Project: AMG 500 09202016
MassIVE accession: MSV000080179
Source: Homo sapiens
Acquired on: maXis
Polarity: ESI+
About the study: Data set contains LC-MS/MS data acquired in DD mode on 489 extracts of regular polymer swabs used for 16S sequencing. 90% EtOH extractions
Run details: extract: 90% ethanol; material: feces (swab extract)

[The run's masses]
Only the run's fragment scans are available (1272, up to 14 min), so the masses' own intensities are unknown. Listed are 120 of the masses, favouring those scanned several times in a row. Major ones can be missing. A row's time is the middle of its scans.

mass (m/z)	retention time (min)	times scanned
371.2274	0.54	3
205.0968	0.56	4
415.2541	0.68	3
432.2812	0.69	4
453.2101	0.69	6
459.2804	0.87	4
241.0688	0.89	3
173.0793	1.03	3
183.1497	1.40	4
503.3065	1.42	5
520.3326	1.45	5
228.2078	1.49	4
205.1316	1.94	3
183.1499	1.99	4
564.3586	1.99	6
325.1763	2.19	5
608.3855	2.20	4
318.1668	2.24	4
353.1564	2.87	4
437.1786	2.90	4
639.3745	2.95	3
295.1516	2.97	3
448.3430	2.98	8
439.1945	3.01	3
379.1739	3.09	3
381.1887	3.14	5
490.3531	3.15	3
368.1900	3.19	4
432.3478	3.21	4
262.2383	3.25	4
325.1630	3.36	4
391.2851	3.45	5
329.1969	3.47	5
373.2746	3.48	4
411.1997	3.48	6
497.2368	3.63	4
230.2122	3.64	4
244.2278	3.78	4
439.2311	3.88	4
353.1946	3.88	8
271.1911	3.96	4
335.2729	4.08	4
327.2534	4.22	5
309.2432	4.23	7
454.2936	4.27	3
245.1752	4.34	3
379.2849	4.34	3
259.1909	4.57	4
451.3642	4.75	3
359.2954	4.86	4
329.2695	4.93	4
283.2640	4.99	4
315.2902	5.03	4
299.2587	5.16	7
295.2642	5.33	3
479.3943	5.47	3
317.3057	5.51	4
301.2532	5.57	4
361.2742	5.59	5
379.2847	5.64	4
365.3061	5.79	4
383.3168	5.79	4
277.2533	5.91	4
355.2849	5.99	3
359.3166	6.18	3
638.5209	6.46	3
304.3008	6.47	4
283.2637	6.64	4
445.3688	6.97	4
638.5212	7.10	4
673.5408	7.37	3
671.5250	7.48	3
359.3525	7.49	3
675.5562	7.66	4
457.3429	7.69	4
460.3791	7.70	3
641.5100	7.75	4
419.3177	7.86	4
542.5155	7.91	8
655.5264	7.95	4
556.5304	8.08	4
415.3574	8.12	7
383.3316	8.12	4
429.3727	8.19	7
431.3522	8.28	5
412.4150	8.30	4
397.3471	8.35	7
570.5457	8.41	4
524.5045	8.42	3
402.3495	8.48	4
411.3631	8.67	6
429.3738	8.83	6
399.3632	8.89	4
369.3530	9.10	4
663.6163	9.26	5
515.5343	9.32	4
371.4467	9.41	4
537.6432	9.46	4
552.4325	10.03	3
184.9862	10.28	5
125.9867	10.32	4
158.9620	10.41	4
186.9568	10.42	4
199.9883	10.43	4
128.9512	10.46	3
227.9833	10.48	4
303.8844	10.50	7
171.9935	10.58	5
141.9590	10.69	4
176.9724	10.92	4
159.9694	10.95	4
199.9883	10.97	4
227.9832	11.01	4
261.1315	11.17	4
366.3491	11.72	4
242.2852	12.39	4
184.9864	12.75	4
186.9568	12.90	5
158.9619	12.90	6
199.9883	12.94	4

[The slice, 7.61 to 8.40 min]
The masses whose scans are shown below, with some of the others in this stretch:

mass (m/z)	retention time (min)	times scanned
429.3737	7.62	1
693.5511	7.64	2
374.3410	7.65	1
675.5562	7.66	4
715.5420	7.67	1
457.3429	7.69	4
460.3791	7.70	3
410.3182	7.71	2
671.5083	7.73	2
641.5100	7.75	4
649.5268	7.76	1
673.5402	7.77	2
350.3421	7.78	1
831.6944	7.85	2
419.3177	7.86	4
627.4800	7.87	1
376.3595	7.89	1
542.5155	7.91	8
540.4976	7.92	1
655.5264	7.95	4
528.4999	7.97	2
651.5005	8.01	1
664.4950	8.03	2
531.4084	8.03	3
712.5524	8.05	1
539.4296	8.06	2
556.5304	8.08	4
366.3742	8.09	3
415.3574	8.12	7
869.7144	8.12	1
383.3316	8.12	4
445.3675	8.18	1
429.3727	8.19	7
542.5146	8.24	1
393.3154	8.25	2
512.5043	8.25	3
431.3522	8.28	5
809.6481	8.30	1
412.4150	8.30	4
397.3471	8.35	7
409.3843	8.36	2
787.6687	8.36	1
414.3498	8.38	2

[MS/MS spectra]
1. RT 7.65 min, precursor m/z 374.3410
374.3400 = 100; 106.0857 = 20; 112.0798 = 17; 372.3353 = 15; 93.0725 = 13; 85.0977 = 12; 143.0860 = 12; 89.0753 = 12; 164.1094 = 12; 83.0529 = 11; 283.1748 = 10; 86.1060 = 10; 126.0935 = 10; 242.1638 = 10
Best ion formula, uncertain: C23H45NNaO+. This ion alone may not settle the call. Some main peaks are unassigned, so the spectrum may be mixed.

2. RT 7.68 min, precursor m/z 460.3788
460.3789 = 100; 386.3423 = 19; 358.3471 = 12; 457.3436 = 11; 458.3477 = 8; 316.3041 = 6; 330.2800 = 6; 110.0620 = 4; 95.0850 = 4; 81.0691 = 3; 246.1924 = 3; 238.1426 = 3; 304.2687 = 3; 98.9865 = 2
Best ion formula, uncertain: C29H50NO3+.

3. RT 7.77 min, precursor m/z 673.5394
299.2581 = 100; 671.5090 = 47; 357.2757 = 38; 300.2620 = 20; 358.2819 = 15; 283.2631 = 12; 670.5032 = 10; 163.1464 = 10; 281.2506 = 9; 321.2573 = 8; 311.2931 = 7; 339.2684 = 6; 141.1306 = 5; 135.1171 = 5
Best ion formula, uncertain: C42H73O6+. A better scan would help confirm this.

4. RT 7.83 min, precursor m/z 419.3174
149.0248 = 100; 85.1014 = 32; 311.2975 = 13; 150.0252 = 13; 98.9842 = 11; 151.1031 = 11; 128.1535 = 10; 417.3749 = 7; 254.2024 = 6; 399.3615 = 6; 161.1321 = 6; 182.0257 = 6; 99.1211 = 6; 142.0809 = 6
Ion formula C26H43O4+; adduct and structure open. Likely class: Benzene and substituted derivatives.
Fragment ions:
85.1014 = C6H13+
149.0248 = C8H5O3+
161.1321 = C12H17+

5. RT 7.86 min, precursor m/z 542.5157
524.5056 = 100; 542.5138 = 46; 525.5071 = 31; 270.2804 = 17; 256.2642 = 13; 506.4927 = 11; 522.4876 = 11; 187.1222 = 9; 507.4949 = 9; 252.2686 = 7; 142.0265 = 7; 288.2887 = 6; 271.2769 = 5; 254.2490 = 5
Ion C33H68NO4+, likely [M+H]+ of C33H67NO4; structure open. Likely class: Sphingolipids.
Fragment ions:
252.2686 = C17H34N+
254.2490 = C16H32NO+
256.2642 = C16H34NO+
270.2804 = C17H36NO+
506.4927 = C33H64NO2+
524.5056 = C33H66NO3+
542.5138 = precursor

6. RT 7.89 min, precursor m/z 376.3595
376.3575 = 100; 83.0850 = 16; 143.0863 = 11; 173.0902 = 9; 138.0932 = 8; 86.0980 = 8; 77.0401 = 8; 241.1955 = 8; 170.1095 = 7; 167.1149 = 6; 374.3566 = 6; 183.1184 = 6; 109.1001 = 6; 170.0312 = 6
Low-mass fragments fit 143.0863 C11H11+, 83.0850 C6H11+. No formula scored well. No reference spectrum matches.

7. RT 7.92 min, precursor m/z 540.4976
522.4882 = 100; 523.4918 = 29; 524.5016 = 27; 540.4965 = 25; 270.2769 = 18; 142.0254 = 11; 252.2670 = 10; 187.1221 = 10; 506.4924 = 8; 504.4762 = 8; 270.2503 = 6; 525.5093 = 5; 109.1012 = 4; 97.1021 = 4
Ion formula C33H66NO4+; adduct and structure open.
Fragment ions:
97.1021 = C7H13+
109.1012 = C8H13+
504.4762 = C33H62NO2+
522.4882 = C33H64NO3+
540.4965 = precursor

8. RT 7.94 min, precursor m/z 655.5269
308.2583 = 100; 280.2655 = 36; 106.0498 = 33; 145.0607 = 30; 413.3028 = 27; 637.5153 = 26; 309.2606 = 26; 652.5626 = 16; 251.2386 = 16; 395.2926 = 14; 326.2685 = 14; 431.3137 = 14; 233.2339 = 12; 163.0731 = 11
Ion C37H71N2O7+, likely [M+H]+ of C37H70N2O7; structure open.
Fragment ions:
106.0498 = C3H8NO3+
145.0607 = C5H9N2O3+
251.2386 = C17H31O+
280.2655 = C18H34NO+
308.2583 = C19H34NO2+
326.2685 = C19H36NO3+
395.2926 = C22H39N2O4+
413.3028 = C22H41N2O5+
431.3137 = C22H43N2O6+
637.5153 = C37H69N2O6+
Ranked candidates for C37H70N2O7 [M+H]+:
CC(C)CCCCCCCCCCCC(=O)OC(CCCCCCCCCCCC(C)C)CC(=O)NCC(=O)NC(CO)C(=O)O, p=0.21
NAGlySer 15:0/17:0, CCCCCCCCCCCCCCC(=O)OC(CCCCCCCC)CCCCCCCC(=O)NCC(=O)NC(CO)C(=O)O, p=0.15
CCCCCCCCCCCCCCCC(=O)OC(CCCCCCCC)CCCCCCC(=O)NCC(=O)NC(CO)C(=O)O, p=0.03
something else, p=0.61

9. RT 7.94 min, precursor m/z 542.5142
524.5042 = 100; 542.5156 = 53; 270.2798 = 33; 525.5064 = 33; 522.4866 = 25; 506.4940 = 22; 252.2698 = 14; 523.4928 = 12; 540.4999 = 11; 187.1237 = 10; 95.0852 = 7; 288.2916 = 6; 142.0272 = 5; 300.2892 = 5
Ion C33H68NO4+, likely [M+H]+ of C33H67NO4; structure open. Likely class: Sphingolipids.
Fragment ions:
95.0852 = C7H11+
252.2698 = C17H34N+
270.2798 = C17H36NO+
288.2916 = C17H38NO2+
300.2892 = C18H38NO2+
506.4940 = C33H64NO2+
524.5042 = C33H66NO3+
542.5156 = precursor

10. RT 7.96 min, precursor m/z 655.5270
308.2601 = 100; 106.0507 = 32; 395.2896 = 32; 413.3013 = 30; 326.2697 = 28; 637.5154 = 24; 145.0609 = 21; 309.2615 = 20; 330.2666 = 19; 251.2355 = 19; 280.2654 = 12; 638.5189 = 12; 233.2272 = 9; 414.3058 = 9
Ion C37H71N2O7+, likely [M+H]+ of C37H70N2O7; structure open. Likely class: Carboxylic acids and derivatives.
Fragment ions:
106.0507 = C3H8NO3+
145.0609 = C5H9N2O3+
233.2272 = C17H29+
280.2654 = C18H34NO+
308.2601 = C19H34NO2+
326.2697 = C19H36NO3+
330.2666 = C18H36NO4+
413.3013 = C22H41N2O5+
637.5154 = C37H69N2O6+
Ranked candidates for C37H70N2O7 [M+H]+:
CC(C)CCCCCCCCCCCC(=O)OC(CCCCCCCCCCCC(C)C)CC(=O)NCC(=O)NC(CO)C(=O)O, p=0.45
NAGlySer 15:0/17:0, CCCCCCCCCCCCCCC(=O)OC(CCCCCCCC)CCCCCCCC(=O)NCC(=O)NC(CO)C(=O)O, p=0.07
something else, p=0.48

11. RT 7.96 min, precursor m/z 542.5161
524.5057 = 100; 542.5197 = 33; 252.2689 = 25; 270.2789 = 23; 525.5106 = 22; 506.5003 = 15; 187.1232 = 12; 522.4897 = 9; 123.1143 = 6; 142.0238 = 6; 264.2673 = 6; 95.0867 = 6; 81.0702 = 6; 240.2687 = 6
Ion C33H68NO4+, likely [M+H]+ of C33H67NO4; structure open. Likely class: Sphingolipids.
Fragment ions:
81.0702 = C6H9+
95.0867 = C7H11+
240.2687 = C16H34N+
252.2689 = C17H34N+
270.2789 = C17H36NO+
524.5057 = C33H66NO3+
542.5197 = precursor

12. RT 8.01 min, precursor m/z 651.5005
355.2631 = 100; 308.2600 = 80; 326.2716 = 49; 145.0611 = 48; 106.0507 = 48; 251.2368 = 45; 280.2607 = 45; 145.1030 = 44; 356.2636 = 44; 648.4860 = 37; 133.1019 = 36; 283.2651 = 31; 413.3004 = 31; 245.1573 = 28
Low-mass fragments fit 145.0611 C5H9N2O3+, 133.1019 C10H13+, 106.0507 C3H8NO3+. No formula scored well. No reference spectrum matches.

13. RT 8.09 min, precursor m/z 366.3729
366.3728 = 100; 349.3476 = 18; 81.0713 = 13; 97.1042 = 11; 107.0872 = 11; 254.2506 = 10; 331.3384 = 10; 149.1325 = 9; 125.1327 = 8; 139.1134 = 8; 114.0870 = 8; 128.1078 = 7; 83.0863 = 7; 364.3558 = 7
Tentatively the lipid FA 24:1 amide (C24H47NO, [M+H]+).

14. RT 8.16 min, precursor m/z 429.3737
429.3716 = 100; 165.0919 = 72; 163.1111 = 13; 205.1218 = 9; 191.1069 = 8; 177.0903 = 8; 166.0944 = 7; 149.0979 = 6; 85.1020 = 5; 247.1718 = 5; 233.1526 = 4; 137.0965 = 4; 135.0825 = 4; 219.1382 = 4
Ion formula C29H49O2+; adduct and structure open. A better scan would help confirm this.
Fragment ions:
85.1020 = C6H13+
137.0965 = C9H13O+
165.0919 = C10H13O2+
191.1069 = C12H15O2+
205.1218 = C13H17O2+
219.1382 = C14H19O2+
429.3716 = precursor

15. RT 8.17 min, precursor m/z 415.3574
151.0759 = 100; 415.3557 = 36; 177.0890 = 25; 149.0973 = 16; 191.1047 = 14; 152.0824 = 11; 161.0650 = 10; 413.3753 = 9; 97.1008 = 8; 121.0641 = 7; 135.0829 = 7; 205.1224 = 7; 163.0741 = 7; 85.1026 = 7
Best ion formula, uncertain: C28H47O2+. Likely class: Prenol lipids.
Fragment ions:
97.1008 = C7H13+
149.0973 = C10H13O+
151.0759 = C9H11O2+
205.1224 = C13H17O2+
415.3557 = precursor
Ranked candidates for C28H46O2 [M+H]+:
CC(=CCCC(C)CCCC1(C)CCc2cc(O)c(C)c(C)c2O1)CCCC(C)C, p=0.14
CC(C)=CCCC(C)CCCC(C)CCCC1(C)CCc2cc(O)c(C)c(C)c2O1, p=0.13
CC(=CCCC(C)CCCC1(C)CCc2c(C)c(O)cc(C)c2O1)CCCC(C)C, p=0.09
CC(C)=CCCC(C)CCCC(C)CCCC1(C)CCc2c(C)c(O)cc(C)c2O1, p=0.09
CC(=CCCC1(C)CCc2cc(O)c(C)c(C)c2O1)CCCC(C)CCCC(C)C, p=0.09
something else, p=0.46

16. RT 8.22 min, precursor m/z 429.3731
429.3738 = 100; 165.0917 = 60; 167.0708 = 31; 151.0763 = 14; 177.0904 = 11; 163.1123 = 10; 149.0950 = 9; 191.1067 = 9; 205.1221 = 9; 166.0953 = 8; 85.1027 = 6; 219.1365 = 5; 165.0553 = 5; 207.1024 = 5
Ion formula C29H49O2+; adduct and structure open. A better scan would help confirm this.
Fragment ions:
151.0763 = C9H11O2+
163.1123 = C11H15O+
165.0917 = C10H13O2+
191.1067 = C12H15O2+
205.1221 = C13H17O2+
429.3738 = precursor

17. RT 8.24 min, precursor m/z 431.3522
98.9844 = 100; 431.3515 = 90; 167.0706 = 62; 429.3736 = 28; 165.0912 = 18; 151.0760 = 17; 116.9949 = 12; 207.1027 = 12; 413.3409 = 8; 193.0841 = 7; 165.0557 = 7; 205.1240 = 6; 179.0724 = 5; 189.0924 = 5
Best ion formula, uncertain: C28H47O3+. A better scan would help confirm this.

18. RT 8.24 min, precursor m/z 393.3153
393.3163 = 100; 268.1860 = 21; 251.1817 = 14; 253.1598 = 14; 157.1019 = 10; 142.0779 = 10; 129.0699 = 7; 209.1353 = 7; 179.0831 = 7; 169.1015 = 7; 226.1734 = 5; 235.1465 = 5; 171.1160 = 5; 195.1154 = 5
Best ion formula, uncertain: C28H41O+. A better scan would help confirm this.

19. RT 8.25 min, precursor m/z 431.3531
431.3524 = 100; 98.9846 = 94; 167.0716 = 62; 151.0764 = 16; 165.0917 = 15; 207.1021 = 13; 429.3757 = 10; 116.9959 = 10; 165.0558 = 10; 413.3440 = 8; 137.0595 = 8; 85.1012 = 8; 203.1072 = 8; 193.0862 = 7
Best ion formula, uncertain: C28H47O3+. A better scan would help confirm this.
Fragment ions:
85.1012 = C6H13+
137.0595 = C8H9O2+
151.0764 = C9H11O2+
165.0558 = C9H9O3+
165.0917 = C10H13O2+
167.0716 = C9H11O3+
193.0862 = C11H13O3+
203.1072 = C13H15O2+
207.1021 = C12H15O3+
413.3440 = C28H45O2+
431.3524 = precursor

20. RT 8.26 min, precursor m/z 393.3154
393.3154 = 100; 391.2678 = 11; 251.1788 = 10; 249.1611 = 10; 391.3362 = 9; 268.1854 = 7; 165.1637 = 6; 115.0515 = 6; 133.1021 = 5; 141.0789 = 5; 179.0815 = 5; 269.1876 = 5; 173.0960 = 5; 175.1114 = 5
Best ion formula, uncertain: C28H41O+. A better scan would help confirm this.

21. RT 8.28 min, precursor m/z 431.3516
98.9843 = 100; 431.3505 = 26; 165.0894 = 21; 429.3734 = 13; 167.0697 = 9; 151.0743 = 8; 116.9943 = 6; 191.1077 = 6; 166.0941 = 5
Best ion formula, uncertain: C28H47O3+. A better scan would help confirm this. Some main peaks are unassigned, so the spectrum may be mixed.

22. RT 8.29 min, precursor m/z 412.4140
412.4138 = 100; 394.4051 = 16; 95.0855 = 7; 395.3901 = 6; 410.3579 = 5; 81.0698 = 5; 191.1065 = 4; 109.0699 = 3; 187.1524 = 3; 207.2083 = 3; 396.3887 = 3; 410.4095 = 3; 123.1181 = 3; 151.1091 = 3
Best ion formula, uncertain: C26H54NO2+.

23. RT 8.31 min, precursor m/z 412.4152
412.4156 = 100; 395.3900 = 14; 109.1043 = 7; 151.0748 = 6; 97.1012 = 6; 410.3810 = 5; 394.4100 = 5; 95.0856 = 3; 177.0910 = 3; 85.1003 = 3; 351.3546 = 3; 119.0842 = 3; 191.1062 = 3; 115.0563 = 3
Tentatively NAE 24:0, CCCCCCCCCCCCCCCCCCCCCCCC(=O)NCCO or a related isomer (C26H53NO2, [M+H]+).

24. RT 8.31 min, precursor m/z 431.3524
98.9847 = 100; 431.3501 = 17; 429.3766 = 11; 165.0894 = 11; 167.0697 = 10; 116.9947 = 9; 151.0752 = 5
Best ion formula, uncertain: C28H47O3+. A better scan would help confirm this. Some main peaks are unassigned, so the spectrum may be mixed.

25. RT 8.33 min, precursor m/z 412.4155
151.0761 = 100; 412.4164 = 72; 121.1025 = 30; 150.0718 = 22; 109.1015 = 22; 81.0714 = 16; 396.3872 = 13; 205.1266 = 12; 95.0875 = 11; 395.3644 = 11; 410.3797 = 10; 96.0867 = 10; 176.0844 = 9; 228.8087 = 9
Best ion formula, uncertain: C26H54NO2+.

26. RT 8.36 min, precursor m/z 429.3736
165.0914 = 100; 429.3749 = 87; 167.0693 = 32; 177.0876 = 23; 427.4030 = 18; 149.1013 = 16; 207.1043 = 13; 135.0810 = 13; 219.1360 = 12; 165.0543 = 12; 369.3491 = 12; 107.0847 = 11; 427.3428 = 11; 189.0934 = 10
Ion formula C29H49O2+; adduct and structure open.

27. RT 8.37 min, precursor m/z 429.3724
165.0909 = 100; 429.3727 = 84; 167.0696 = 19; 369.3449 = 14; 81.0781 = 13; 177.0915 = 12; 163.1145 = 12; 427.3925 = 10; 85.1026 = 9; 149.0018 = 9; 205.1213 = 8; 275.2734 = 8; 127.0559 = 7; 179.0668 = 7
Best ion formula, uncertain: C29H49O2+.
Fragment ions:
165.0909 = C10H13O2+
177.0915 = C11H13O2+
275.2734 = C20H35+
429.3727 = precursor

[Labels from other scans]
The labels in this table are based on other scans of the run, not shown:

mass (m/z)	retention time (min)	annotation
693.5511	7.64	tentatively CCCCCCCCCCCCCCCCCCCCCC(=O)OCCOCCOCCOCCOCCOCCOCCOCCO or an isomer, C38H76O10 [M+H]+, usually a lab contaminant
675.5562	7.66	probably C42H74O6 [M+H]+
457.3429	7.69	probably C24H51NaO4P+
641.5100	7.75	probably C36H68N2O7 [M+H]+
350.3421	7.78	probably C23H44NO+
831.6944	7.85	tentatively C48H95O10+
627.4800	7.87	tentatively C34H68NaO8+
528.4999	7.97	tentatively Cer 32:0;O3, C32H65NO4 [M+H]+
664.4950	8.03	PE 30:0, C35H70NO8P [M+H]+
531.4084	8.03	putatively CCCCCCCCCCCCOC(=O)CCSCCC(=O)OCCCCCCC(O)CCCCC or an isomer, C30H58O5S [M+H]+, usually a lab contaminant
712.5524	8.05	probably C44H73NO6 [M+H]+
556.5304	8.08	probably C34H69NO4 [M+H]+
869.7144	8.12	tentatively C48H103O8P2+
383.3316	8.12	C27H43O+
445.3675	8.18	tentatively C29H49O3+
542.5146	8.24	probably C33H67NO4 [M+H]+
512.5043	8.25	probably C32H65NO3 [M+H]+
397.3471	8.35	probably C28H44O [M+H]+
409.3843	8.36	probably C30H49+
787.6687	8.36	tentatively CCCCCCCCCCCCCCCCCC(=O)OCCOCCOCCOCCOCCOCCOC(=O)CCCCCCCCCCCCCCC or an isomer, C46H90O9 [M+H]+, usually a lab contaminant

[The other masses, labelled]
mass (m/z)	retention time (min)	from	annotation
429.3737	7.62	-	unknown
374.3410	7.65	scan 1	tentatively C23H45NNaO+ (the spectrum may be mixed)
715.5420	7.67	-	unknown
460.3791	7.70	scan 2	tentatively C29H50NO3+
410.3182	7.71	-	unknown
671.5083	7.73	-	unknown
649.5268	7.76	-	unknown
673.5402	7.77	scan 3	tentatively C42H73O6+
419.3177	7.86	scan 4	C26H43O4+
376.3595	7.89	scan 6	unknown
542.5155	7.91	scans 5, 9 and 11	probably C33H67NO4 [M+H]+
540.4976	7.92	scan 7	C33H66NO4+
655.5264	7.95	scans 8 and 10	probably C37H70N2O7 [M+H]+
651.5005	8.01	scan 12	unknown
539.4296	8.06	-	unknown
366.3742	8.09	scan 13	tentatively FA 24:1 amide, C24H47NO [M+H]+, usually a lab contaminant
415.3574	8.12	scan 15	tentatively C28H47O2+
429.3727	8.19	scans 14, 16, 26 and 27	probably C29H49O2+
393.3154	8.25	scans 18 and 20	tentatively C28H41O+
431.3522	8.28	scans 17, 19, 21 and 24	tentatively C28H47O3+
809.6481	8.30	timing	probably [M+Na]+ of the molecule that gives 787.6687 (C46H90O9), usually a lab contaminant
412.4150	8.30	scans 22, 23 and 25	tentatively NAE 24:0 or an isomer, C26H53NO2 [M+H]+
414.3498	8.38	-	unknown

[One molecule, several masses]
- At 8.36 min, 2 masses probably come from one molecule, tentatively CCCCCCCCCCCCCCCCCC(=O)OCCOCCOCCOCCOCCOCCOC(=O)CCCCCCCCCCCCCCC or an isomer (C46H90O9), usually a lab contaminant: 787.6687 [M+H]+ and 809.6481 [M+Na]+.